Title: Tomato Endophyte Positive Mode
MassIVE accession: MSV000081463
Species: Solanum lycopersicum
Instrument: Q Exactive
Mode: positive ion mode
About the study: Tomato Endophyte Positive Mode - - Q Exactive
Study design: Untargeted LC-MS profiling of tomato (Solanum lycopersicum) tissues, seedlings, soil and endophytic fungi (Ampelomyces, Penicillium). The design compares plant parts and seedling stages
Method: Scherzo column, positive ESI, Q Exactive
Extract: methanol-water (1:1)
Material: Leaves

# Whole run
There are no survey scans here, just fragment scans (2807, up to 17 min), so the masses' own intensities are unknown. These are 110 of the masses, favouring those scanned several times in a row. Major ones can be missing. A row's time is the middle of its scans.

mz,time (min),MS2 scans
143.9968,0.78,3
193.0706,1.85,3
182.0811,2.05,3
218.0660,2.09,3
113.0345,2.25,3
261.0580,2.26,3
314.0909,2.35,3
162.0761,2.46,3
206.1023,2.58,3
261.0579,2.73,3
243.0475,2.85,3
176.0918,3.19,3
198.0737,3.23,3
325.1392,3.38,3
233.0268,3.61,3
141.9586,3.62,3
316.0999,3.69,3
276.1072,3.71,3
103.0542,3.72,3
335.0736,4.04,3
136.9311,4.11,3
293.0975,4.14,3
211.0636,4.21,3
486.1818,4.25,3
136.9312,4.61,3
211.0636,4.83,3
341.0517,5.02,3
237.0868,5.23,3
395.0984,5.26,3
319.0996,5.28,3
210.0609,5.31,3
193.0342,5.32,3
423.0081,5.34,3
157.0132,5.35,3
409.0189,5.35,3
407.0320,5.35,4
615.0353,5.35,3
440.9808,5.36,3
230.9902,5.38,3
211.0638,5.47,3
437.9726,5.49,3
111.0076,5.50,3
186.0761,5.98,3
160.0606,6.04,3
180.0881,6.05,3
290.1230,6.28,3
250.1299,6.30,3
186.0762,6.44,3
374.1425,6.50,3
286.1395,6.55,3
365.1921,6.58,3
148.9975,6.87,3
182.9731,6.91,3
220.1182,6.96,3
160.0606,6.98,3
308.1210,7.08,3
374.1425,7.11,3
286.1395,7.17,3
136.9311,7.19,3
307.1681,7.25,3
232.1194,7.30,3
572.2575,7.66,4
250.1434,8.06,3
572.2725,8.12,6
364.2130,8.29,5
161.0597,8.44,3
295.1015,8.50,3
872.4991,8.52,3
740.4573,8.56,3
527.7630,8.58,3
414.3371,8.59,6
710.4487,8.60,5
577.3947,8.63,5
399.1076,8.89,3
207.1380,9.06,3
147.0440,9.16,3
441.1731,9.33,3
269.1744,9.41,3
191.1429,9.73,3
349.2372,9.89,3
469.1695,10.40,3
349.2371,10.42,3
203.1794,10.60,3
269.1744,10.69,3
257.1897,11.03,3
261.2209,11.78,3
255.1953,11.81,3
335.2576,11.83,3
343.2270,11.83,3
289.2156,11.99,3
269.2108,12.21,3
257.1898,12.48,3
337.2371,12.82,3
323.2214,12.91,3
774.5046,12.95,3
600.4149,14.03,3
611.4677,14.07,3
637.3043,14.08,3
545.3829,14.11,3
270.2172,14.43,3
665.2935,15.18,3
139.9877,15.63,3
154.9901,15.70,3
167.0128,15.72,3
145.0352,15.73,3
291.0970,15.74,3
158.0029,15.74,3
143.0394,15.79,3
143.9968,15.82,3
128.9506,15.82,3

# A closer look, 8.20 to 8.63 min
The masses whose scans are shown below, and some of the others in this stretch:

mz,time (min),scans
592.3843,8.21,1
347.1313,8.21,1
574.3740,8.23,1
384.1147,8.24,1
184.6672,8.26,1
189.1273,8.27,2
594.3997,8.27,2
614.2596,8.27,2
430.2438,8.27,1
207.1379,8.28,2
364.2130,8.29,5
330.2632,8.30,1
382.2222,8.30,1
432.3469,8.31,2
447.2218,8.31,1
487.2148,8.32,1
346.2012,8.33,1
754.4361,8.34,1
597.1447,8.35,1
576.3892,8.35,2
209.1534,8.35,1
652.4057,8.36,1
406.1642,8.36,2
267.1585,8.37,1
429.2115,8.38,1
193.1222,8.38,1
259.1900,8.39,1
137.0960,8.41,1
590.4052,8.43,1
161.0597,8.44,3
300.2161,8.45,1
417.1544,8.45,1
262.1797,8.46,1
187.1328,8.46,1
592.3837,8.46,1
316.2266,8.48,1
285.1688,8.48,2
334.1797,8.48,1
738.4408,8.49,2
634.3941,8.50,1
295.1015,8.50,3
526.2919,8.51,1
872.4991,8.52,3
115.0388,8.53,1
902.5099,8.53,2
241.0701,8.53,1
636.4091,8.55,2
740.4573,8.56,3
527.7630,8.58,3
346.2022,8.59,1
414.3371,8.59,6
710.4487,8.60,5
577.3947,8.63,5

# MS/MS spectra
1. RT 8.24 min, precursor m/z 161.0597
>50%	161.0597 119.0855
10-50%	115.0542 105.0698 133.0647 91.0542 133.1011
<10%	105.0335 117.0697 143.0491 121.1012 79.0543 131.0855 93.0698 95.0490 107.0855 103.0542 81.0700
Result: Composition C10H9O2+; not identified further.

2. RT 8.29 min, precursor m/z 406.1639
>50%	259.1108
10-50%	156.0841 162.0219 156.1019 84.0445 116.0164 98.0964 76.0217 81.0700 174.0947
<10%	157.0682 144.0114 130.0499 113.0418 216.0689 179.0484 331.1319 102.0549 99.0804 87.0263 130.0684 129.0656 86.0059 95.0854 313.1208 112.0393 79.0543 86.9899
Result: Likely formula C16H27N3O7S ([M+H]+, ion C16H28N3O7S+).
Fragment ions:
  76.0217 C2H6NS+
  81.0700 C6H9+
  84.0445 C4H6NO+
  98.0964 C6H12N+
  102.0549 C4H8NO2+
  113.0418 C6H9S+
  116.0164 C4H6NOS+
  130.0499 C5H8NO3+
  144.0114 C5H6NO2S+
  156.0841 C8H14NS+
  156.1019 C8H14NO2+
  157.0682 C8H13OS+
  162.0219 C5H8NO3S+
  174.0947 C8H16NOS+
  216.0689 C9H14NO3S+
  259.1108 C11H19N2O3S+
  331.1319 C14H23N2O5S+ (C2H5NO2 lost)
Ranked candidates for C16H27N3O7S [M+H]+:
  CCCC(CC=O)SCC(NC(=O)CCC(N)C(=O)O)C(=O)NCC(=O)O, p=37%
  something else, p=63%

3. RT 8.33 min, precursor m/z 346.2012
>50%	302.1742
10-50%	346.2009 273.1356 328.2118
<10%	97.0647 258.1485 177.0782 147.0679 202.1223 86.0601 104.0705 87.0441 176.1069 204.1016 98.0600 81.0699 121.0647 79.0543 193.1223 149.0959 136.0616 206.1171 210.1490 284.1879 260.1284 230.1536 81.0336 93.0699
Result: Composition C20H28NO4+; not identified further.
Fragment ions:
  97.0647 C6H9O+
  273.1356 C16H19NO3+•
  302.1742 C18H24NO3+ (C2H4O lost)
  346.2009 C20H28NO4+ precursor

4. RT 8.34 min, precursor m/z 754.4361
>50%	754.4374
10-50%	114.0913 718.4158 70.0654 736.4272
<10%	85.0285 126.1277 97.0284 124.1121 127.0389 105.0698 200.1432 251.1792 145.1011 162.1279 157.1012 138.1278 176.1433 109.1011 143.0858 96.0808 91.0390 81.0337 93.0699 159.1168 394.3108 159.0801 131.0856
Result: Likely formula C39H63NO13 ([M+H]+, ion C39H64NO13+).
Fragment ions:
  70.0654 C4H8N+
  81.0337 C5H5O+
  85.0285 C4H5O2+
  91.0390 C3H7O3+
  93.0699 C7H9+
  96.0808 C6H10N+
  97.0284 C5H5O2+
  105.0698 C8H9+
  109.1011 C8H13+
  114.0913 C6H12NO+
  124.1121 C8H14N+
  126.1277 C8H16N+
  127.0389 C6H7O3+
  131.0856 C10H11+
  138.1278 C9H16N+
  143.0858 C11H11+
  145.1011 C11H13+
  157.1012 C12H13+
  159.0801 C11H11O+
  159.1168 C12H15+
  162.1279 C11H16N+
  176.1433 C12H18N+
  200.1432 C14H18N+
  251.1792 C19H23+
  394.3108 C27H40NO+
  718.4158 C39H60NO11+ (2 H2O lost)
  736.4272 C39H62NO12+ (H2O lost)
  754.4374 C39H64NO13+ precursor
Ranked candidates for C39H63NO13 [M+H]+:
  CC1CCC2(NC1)OC1CC3C4CC=C5CC(OC6OC(CO)C(OC7OC(CO)C(O)C(O)C7O)C(O)C6O)CCC5(C)C4CC(O)C3(C)C1C2C (in silico), p=15%
  something else, p=85%

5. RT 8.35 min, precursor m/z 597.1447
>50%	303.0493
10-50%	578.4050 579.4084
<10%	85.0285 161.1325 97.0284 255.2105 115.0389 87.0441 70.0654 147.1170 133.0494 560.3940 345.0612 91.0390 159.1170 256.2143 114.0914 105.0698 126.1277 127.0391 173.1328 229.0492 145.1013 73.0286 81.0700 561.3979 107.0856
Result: Composition C26H29O16+; not identified further.
Fragment ions:
  85.0285 C4H5O2+
  87.0441 C4H7O2+
  97.0284 C5H5O2+
  115.0389 C5H7O3+
  161.1325 C12H17+
  303.0493 C15H11O7+

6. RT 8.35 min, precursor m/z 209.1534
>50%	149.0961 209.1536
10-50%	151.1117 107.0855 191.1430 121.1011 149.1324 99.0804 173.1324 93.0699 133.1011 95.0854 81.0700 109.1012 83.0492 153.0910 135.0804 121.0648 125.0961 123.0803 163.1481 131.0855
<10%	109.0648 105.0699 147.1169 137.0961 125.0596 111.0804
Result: Composition C13H21O2+; not identified further.
Fragment ions:
  81.0700 C6H9+
  83.0492 C5H7O+
  93.0699 C7H9+
  95.0854 C7H11+
  99.0804 C6H11O+
  105.0699 C8H9+
  107.0855 C8H11+
  109.0648 C7H9O+
  109.1012 C8H13+
  111.0804 C7H11O+ (C6H10O lost)
  121.0648 C8H9O+ (C5H12O lost)
  121.1011 C9H13+ (C4H8O2 lost)
  123.0803 C8H11O+ (C5H10O lost)
  125.0596 C7H9O2+ (C6H12 lost)
  125.0961 C8H13O+ (C5H8O lost)
  131.0855 C10H11+
  133.1011 C10H13+ (C3H8O2 lost)
  135.0804 C9H11O+ (C4H10O lost)
  137.0961 C9H13O+ (C4H8O lost)
  147.1169 C11H15+ (C2H6O2 lost)
  149.0961 C10H13O+ (C3H8O lost)
  149.1324 C11H17+ (C2H4O2 lost)
  151.1117 C10H15O+ (C3H6O lost)
  153.0910 C9H13O2+ (C4H8 lost)
  163.1481 C12H19+ (CH2O2 lost)
  173.1324 C13H17+ (2 H2O lost)
  191.1430 C13H19O+ (H2O lost)
  209.1536 C13H21O2+ precursor

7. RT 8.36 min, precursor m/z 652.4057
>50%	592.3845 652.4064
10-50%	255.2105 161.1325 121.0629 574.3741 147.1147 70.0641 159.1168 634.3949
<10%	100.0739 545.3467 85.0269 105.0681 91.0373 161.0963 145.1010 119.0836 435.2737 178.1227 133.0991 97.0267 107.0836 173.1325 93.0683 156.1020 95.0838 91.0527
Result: Likely formula C35H57NO10 ([M+H]+, ion C35H58NO10+).
Fragment ions:
  145.1010 C11H13+
  156.1020 C8H14NO2+
  159.1168 C12H15+
  161.0963 C11H13O+
  161.1325 C12H17+
  173.1325 C13H17+
  178.1227 C11H16NO+
  255.2105 C19H27+
  435.2737 C25H39O6+
  545.3467 C32H49O7+
  574.3741 C33H52NO7+ (C2H6O3 lost)
  592.3845 C33H54NO8+ (C2H4O2 lost)
  634.3949 C35H56NO9+ (H2O lost)
  652.4064 C35H58NO10+ precursor
Ranked candidates for C35H57NO10 [M+H]+:
  CC(=O)OC1CC(CO)CNC12OC1CC3C4CCC5CC(OC6OC(CO)C(O)C(O)C6O)CCC5(C)C4CCC3(C)C1C2C (in silico), p=11%
  something else, p=89%

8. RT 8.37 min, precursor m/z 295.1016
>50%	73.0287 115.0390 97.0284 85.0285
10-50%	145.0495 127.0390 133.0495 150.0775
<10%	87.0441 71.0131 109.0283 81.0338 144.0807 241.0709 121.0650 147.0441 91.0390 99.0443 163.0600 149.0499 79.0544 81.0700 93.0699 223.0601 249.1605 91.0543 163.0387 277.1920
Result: Composition C11H19O9+; not identified further.
Fragment ions:
  71.0131 C3H3O2+
  73.0287 C3H5O2+
  81.0338 C5H5O+
  85.0285 C4H5O2+
  87.0441 C4H7O2+
  97.0284 C5H5O2+
  109.0283 C6H5O2+
  115.0390 C5H7O3+
  127.0390 C6H7O3+
  133.0495 C5H9O4+
  145.0495 C6H9O4+

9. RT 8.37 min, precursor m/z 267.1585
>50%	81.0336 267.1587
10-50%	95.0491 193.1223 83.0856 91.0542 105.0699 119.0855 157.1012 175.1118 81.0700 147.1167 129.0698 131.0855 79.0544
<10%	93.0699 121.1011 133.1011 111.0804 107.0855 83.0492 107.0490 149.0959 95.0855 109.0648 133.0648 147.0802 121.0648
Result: Composition C15H23O4+; not identified further.
Fragment ions:
  79.0544 C6H7+
  81.0336 C5H5O+
  81.0700 C6H9+
  83.0492 C5H7O+
  83.0856 C6H11+
  91.0542 C7H7+
  93.0699 C7H9+
  95.0491 C6H7O+
  95.0855 C7H11+
  105.0699 C8H9+
  107.0490 C7H7O+
  107.0855 C8H11+
  109.0648 C7H9O+
  111.0804 C7H11O+
  119.0855 C9H11+
  121.1011 C9H13+
  129.0698 C10H9+
  131.0855 C10H11+
  133.0648 C9H9O+
  133.1011 C10H13+
  147.1167 C11H15+
  149.0959 C10H13O+
  157.1012 C12H13+
  175.1118 C12H15O+ (C3H8O3 lost)
  193.1223 C12H17O2+ (C3H6O2 lost)
  267.1587 C15H23O4+ precursor

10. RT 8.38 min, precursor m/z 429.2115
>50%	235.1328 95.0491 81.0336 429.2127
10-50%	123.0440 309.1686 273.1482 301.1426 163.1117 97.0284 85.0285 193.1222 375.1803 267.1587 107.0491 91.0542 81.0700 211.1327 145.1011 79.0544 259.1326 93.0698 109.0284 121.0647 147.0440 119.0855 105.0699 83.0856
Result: Composition C21H33O9+; not identified further.
Fragment ions:
  79.0544 C6H7+
  81.0336 C5H5O+
  81.0700 C6H9+
  83.0856 C6H11+
  85.0285 C4H5O2+
  91.0542 C7H7+
  93.0698 C7H9+
  95.0491 C6H7O+
  97.0284 C5H5O2+
  105.0699 C8H9+
  107.0491 C7H7O+
  109.0284 C6H5O2+
  119.0855 C9H11+
  121.0647 C8H9O+
  123.0440 C7H7O2+
  145.1011 C11H13+
  147.0440 C9H7O2+
  163.1117 C11H15O+
  193.1222 C12H17O2+
  211.1327 C12H19O3+
  235.1328 C14H19O3+
  267.1587 C15H23O4+
  301.1426 C18H21O4+
  309.1686 C17H25O5+
  375.1803 C21H27O6+ (3 H2O lost)
  429.2127 C21H33O9+ precursor

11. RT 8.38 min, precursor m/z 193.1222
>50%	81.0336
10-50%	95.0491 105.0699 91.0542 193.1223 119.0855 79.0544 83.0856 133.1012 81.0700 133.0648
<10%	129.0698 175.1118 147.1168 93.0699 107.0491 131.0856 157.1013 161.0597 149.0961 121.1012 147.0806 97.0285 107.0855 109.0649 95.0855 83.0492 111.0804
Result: Composition C12H17O2+; not identified further. May be an in-source fragment.
Fragment ions:
  79.0544 C6H7+
  81.0336 C5H5O+
  81.0700 C6H9+
  83.0856 C6H11+
  91.0542 C7H7+
  93.0699 C7H9+
  95.0491 C6H7O+ (C6H10O lost)
  97.0285 C5H5O2+ (C7H12 lost)
  105.0699 C8H9+ (C4H8O2 lost)
  107.0491 C7H7O+ (C5H10O lost)
  107.0855 C8H11+ (C4H6O2 lost)
  119.0855 C9H11+ (C3H6O2 lost)
  121.1012 C9H13+ (C3H4O2 lost)
  129.0698 C10H9+
  131.0856 C10H11+ (C2H6O2 lost)
  133.0648 C9H9O+ (C3H8O lost)
  133.1012 C10H13+ (C2H4O2 lost)
  147.0806 C10H11O+ (C2H6O lost)
  147.1168 C11H15+ (CH2O2 lost)
  149.0961 C10H13O+ (C2H4O lost)
  157.1013 C12H13+ (2 H2O lost)
  175.1118 C12H15O+ (H2O lost)
  193.1223 C12H17O2+ precursor

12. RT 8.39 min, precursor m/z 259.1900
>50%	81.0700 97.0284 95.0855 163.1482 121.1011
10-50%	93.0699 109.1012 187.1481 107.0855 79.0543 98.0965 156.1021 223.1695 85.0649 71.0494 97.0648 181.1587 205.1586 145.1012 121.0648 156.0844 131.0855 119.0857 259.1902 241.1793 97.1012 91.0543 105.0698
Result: Likely formula C14H26O4 ([M+H]+, ion C14H27O4+).
Fragment ions:
  71.0494 C4H7O+
  79.0543 C6H7+
  81.0700 C6H9+
  85.0649 C5H9O+
  91.0543 C7H7+
  93.0699 C7H9+
  95.0855 C7H11+
  97.0284 C5H5O2+
  97.0648 C6H9O+
  97.1012 C7H13+
  105.0698 C8H9+
  107.0855 C8H11+
  109.1012 C8H13+
  119.0857 C9H11+
  121.0648 C8H9O+
  121.1011 C9H13+
  131.0855 C10H11+
  145.1012 C11H13+
  163.1482 C12H19+
  181.1587 C12H21O+ (C2H6O3 lost)
  187.1481 C14H19+
  205.1586 C14H21O+ (3 H2O lost)
  223.1695 C14H23O2+ (2 H2O lost)
  241.1793 C14H25O3+ (H2O lost)
  259.1902 C14H27O4+ precursor

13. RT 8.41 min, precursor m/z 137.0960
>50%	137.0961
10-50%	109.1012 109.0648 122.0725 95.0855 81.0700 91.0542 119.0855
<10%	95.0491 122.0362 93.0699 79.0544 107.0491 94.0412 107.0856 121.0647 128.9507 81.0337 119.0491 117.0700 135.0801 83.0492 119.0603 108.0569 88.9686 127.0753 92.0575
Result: Composition C9H13O+; not identified further.
Fragment ions:
  79.0544 C6H7+ (C3H6O lost)
  81.0337 C5H5O+ (C4H8 lost)
  81.0700 C6H9+ (C3H4O lost)
  91.0542 C7H7+ (C2H6O lost)
  93.0699 C7H9+ (C2H4O lost)
  95.0491 C6H7O+ (C3H6 lost)
  95.0855 C7H11+ (C2H2O lost)
  107.0491 C7H7O+ (C2H6 lost)
  107.0856 C8H11+ (CH2O lost)
  109.0648 C7H9O+ (C2H4 lost)
  109.1012 C8H13+ (CO lost)
  119.0855 C9H11+ (H2O lost)
  121.0647 C8H9O+ (CH4 lost)
  122.0725 C8H10O+•
  137.0961 C9H13O+ precursor
Ranked candidates for C9H14O2 [M+H-H2O]+:
  Levodione, CC1CC(=O)CC(C)(C)C1=O, p=5%
  6-hydroxy-4,4,6-trimethylcyclohex-2-en-1-one, CC1(C)C=CC(=O)C(C)(O)C1, p=5%
  something else, p=90%

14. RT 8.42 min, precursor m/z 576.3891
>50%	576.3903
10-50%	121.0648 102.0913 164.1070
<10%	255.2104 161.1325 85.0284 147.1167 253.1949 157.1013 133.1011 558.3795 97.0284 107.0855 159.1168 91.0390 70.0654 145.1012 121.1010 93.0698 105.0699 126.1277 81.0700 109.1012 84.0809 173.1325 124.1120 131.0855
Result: Composition C33H54NO7+; not identified further.
Fragment ions:
  70.0654 C4H8N+
  81.0700 C6H9+
  84.0809 C5H10N+
  85.0284 C4H5O2+
  91.0390 C3H7O3+
  93.0698 C7H9+
  97.0284 C5H5O2+
  102.0913 C5H12NO+
  105.0699 C8H9+
  107.0855 C8H11+
  109.1012 C8H13+
  121.0648 C8H9O+
  121.1010 C9H13+
  124.1120 C8H14N+
  126.1277 C8H16N+
  131.0855 C10H11+
  133.1011 C10H13+
  145.1012 C11H13+
  147.1167 C11H15+
  157.1013 C12H13+
  159.1168 C12H15+
  161.1325 C12H17+
  164.1070 C10H14NO+
  173.1325 C13H17+
  253.1949 C19H25+
  255.2104 C19H27+
  558.3795 C33H52NO6+ (H2O lost)
  576.3903 C33H54NO7+ precursor

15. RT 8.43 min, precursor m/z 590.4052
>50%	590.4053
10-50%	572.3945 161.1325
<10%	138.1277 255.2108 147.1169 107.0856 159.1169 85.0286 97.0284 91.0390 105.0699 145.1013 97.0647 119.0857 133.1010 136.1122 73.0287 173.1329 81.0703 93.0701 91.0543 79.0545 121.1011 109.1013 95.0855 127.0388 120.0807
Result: Composition C34H56NO7+; not identified further.
Fragment ions:
  73.0287 C3H5O2+
  79.0545 C6H7+
  81.0703 C6H9+
  85.0286 C4H5O2+
  91.0390 C3H7O3+
  91.0543 C7H7+
  93.0701 C7H9+
  95.0855 C7H11+
  97.0284 C5H5O2+
  97.0647 C6H9O+
  105.0699 C8H9+
  107.0856 C8H11+
  109.1013 C8H13+
  119.0857 C9H11+
  120.0807 C8H10N+
  121.1011 C9H13+
  127.0388 C6H7O3+
  133.1010 C10H13+
  136.1122 C9H14N+
  138.1277 C9H16N+
  145.1013 C11H13+
  147.1169 C11H15+
  159.1169 C12H15+
  161.1325 C12H17+
  173.1329 C13H17+
  255.2108 C19H27+
  572.3945 C34H54NO6+ (H2O lost)
  590.4053 C34H56NO7+ precursor

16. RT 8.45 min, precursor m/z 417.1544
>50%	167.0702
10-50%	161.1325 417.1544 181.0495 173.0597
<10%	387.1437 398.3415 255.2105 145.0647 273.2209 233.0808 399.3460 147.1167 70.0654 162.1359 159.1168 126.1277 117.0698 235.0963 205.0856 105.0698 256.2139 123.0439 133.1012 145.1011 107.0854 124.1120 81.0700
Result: Ion formula probably C22H25O8+.
Fragment ions:
  117.0698 C9H9+
  145.0647 C10H9O+
  147.1167 C11H15+
  159.1168 C12H15+
  161.1325 C12H17+
  167.0702 C9H11O3+
  173.0597 C11H9O2+
  181.0495 C9H9O4+
  233.0808 C13H13O4+
  387.1437 C21H23O7+ (CH2O lost)
  417.1544 C22H25O8+ precursor

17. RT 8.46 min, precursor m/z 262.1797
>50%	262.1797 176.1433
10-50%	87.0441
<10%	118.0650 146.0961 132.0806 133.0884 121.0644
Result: Composition C16H24NO2+; not identified further.
Fragment ions:
  87.0441 C4H7O2+
  118.0650 C8H8N+
  176.1433 C12H18N+ (C4H6O2 lost)
  262.1797 C16H24NO2+ precursor

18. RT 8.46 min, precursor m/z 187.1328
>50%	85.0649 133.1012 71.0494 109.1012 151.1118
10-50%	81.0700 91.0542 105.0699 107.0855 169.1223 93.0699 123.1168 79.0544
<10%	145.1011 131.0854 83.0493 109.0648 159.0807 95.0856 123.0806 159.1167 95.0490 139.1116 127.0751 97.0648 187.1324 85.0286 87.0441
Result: Composition C10H19O3+; not identified further.
Fragment ions:
  71.0494 C4H7O+
  79.0544 C6H7+
  81.0700 C6H9+
  83.0493 C5H7O+
  85.0649 C5H9O+
  91.0542 C7H7+
  93.0699 C7H9+
  95.0856 C7H11+ (C3H8O3 lost)
  105.0699 C8H9+
  107.0855 C8H11+
  109.0648 C7H9O+
  109.1012 C8H13+ (C2H6O3 lost)
  123.1168 C9H15+ (CH2O2 + H2O lost)
  133.1012 C10H13+ (3 H2O lost)
  151.1118 C10H15O+ (2 H2O lost)
  169.1223 C10H17O2+ (H2O lost)
  187.1324 C10H19O3+ precursor

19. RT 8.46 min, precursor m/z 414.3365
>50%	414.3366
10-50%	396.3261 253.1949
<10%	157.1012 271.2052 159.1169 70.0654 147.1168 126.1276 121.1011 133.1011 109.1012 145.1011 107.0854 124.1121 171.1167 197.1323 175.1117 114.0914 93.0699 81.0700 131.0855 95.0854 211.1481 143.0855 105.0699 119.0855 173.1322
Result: [M+H]+, C27H43NO2, OC1CCC2(C)C(=CCC3C2CCC2(C)C3CC3OC4(CCC(C)CN4)C(C)C32)C1, Solasodine [level 2].
Fragment ions:
  70.0654 C4H8N+
  81.0700 C6H9+
  93.0699 C7H9+
  95.0854 C7H11+
  105.0699 C8H9+
  107.0854 C8H11+
  109.1012 C8H13+
  114.0914 C6H12NO+
  119.0855 C9H11+
  121.1011 C9H13+
  124.1121 C8H14N+
  126.1276 C8H16N+
  131.0855 C10H11+
  133.1011 C10H13+
  143.0855 C11H11+
  145.1011 C11H13+
  147.1168 C11H15+
  157.1012 C12H13+
  159.1169 C12H15+
  171.1167 C13H15+
  173.1322 C13H17+
  175.1117 C12H15O+
  197.1323 C15H17+
  211.1481 C16H19+
  253.1949 C19H25+
  271.2052 C19H27O+
  396.3261 C27H42NO+ (H2O lost)
  414.3366 C27H44NO2+ precursor

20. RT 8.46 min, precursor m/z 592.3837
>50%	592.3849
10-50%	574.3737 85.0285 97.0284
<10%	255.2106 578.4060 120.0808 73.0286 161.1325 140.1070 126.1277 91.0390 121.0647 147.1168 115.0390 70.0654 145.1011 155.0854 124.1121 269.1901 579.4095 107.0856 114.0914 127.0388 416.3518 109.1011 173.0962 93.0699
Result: Composition C33H54NO8+; not identified further.
Fragment ions:
  70.0654 C4H8N+
  73.0286 C3H5O2+
  85.0285 C4H5O2+
  91.0390 C3H7O3+
  93.0699 C7H9+
  97.0284 C5H5O2+
  107.0856 C8H11+
  109.1011 C8H13+
  114.0914 C6H12NO+
  115.0390 C5H7O3+
  120.0808 C8H10N+
  121.0647 C8H9O+
  124.1121 C8H14N+
  126.1277 C8H16N+
  127.0388 C6H7O3+
  140.1070 C8H14NO+
  145.1011 C11H13+
  147.1168 C11H15+
  155.0854 C12H11+
  161.1325 C12H17+
  173.0962 C12H13O+
  255.2106 C19H27+
  269.1901 C19H25O+
  416.3518 C27H46NO2+
  574.3737 C33H52NO7+ (H2O lost)
  592.3849 C33H54NO8+ precursor

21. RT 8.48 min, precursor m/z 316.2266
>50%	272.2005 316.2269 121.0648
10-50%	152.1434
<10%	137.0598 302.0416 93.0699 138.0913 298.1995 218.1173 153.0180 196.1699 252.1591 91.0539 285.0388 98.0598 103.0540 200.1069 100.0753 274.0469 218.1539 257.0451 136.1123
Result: Composition C20H30NO2+; not identified further.
Fragment ions:
  93.0699 C7H9+
  121.0648 C8H9O+
  137.0598 C8H9O2+
  138.0913 C8H12NO+
  152.1434 C10H18N+
  272.2005 C18H26NO+ (C2H4O lost)
  316.2269 C20H30NO2+ precursor

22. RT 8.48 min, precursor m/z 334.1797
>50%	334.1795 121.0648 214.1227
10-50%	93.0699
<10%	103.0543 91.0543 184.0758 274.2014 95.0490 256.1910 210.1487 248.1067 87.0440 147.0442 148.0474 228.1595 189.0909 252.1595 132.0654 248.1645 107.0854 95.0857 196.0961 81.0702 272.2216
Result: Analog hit: FA 8:2;O amide of tyramine | [M+H-H2O]+ | delta +76.0313 | +C6H4. (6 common, 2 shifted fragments) Ion formula C22H24NO2+. The formula is firmer than the structure.
Fragment ions:
  91.0543 C7H7+
  93.0699 C7H9+
  95.0490 C6H7O+
  95.0857 C7H11+
  103.0543 C8H7+
  121.0648 C8H9O+
  189.0909 C12H13O2+
  214.1227 C14H16NO+
  334.1795 C22H24NO2+ precursor

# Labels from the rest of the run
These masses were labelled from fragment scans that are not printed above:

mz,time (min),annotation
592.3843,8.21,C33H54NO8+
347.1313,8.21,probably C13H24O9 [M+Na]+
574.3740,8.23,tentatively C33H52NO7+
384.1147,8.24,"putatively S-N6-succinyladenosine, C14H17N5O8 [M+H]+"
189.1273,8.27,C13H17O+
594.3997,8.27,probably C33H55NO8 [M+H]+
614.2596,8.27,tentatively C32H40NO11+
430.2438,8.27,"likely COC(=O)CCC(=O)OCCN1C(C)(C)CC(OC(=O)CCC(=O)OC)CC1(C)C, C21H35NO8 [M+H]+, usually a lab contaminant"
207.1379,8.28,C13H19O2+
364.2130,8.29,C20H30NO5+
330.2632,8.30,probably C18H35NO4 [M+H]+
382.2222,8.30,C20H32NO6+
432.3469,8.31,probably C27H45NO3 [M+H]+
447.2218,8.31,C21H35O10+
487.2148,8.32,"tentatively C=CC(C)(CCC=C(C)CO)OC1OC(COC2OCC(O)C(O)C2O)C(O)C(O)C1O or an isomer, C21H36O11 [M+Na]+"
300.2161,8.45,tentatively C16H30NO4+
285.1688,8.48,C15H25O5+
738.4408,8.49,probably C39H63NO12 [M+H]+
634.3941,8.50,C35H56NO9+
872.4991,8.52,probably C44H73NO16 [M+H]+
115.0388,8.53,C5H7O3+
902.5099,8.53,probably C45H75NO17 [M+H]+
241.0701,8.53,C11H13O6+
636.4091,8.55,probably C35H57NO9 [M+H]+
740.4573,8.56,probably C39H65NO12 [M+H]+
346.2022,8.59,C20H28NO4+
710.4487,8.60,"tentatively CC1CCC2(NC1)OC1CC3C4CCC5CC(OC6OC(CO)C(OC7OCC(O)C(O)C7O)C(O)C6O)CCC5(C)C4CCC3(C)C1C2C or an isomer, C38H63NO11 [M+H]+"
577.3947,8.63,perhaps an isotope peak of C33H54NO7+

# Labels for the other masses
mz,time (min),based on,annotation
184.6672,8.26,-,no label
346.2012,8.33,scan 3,C20H28NO4+
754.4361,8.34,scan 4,probably C39H63NO13 [M+H]+
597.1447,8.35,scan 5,C26H29O16+
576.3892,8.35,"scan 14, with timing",probably [M+H-H2O]+ of the molecule that gives 594.3997 (C33H55NO8)
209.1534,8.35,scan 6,C13H21O2+
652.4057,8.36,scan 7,probably C35H57NO10 [M+H]+
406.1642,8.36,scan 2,probably C16H27N3O7S [M+H]+
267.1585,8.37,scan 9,C15H23O4+
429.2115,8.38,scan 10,C21H33O9+
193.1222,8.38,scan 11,C12H17O2+
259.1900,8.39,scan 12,probably C14H26O4 [M+H]+
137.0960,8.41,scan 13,C9H13O+
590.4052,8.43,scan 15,C34H56NO7+
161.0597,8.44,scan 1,probably C10H9O2+
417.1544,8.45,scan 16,tentatively C22H25O8+
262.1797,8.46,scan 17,C16H24NO2+
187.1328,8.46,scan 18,C10H19O3+
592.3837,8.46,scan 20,C33H54NO8+
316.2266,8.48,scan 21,C20H30NO2+
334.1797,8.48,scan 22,C22H24NO2+
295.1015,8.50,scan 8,C11H19O9+
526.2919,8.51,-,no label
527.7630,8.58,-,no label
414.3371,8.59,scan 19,"putatively Solasodine, C27H43NO2 [M+H]+"

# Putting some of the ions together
- At 8.27 min, 2 masses probably come from one molecule, C33H55NO8: 594.3997 [M+H]+ and 576.3892 [M+H-H2O]+.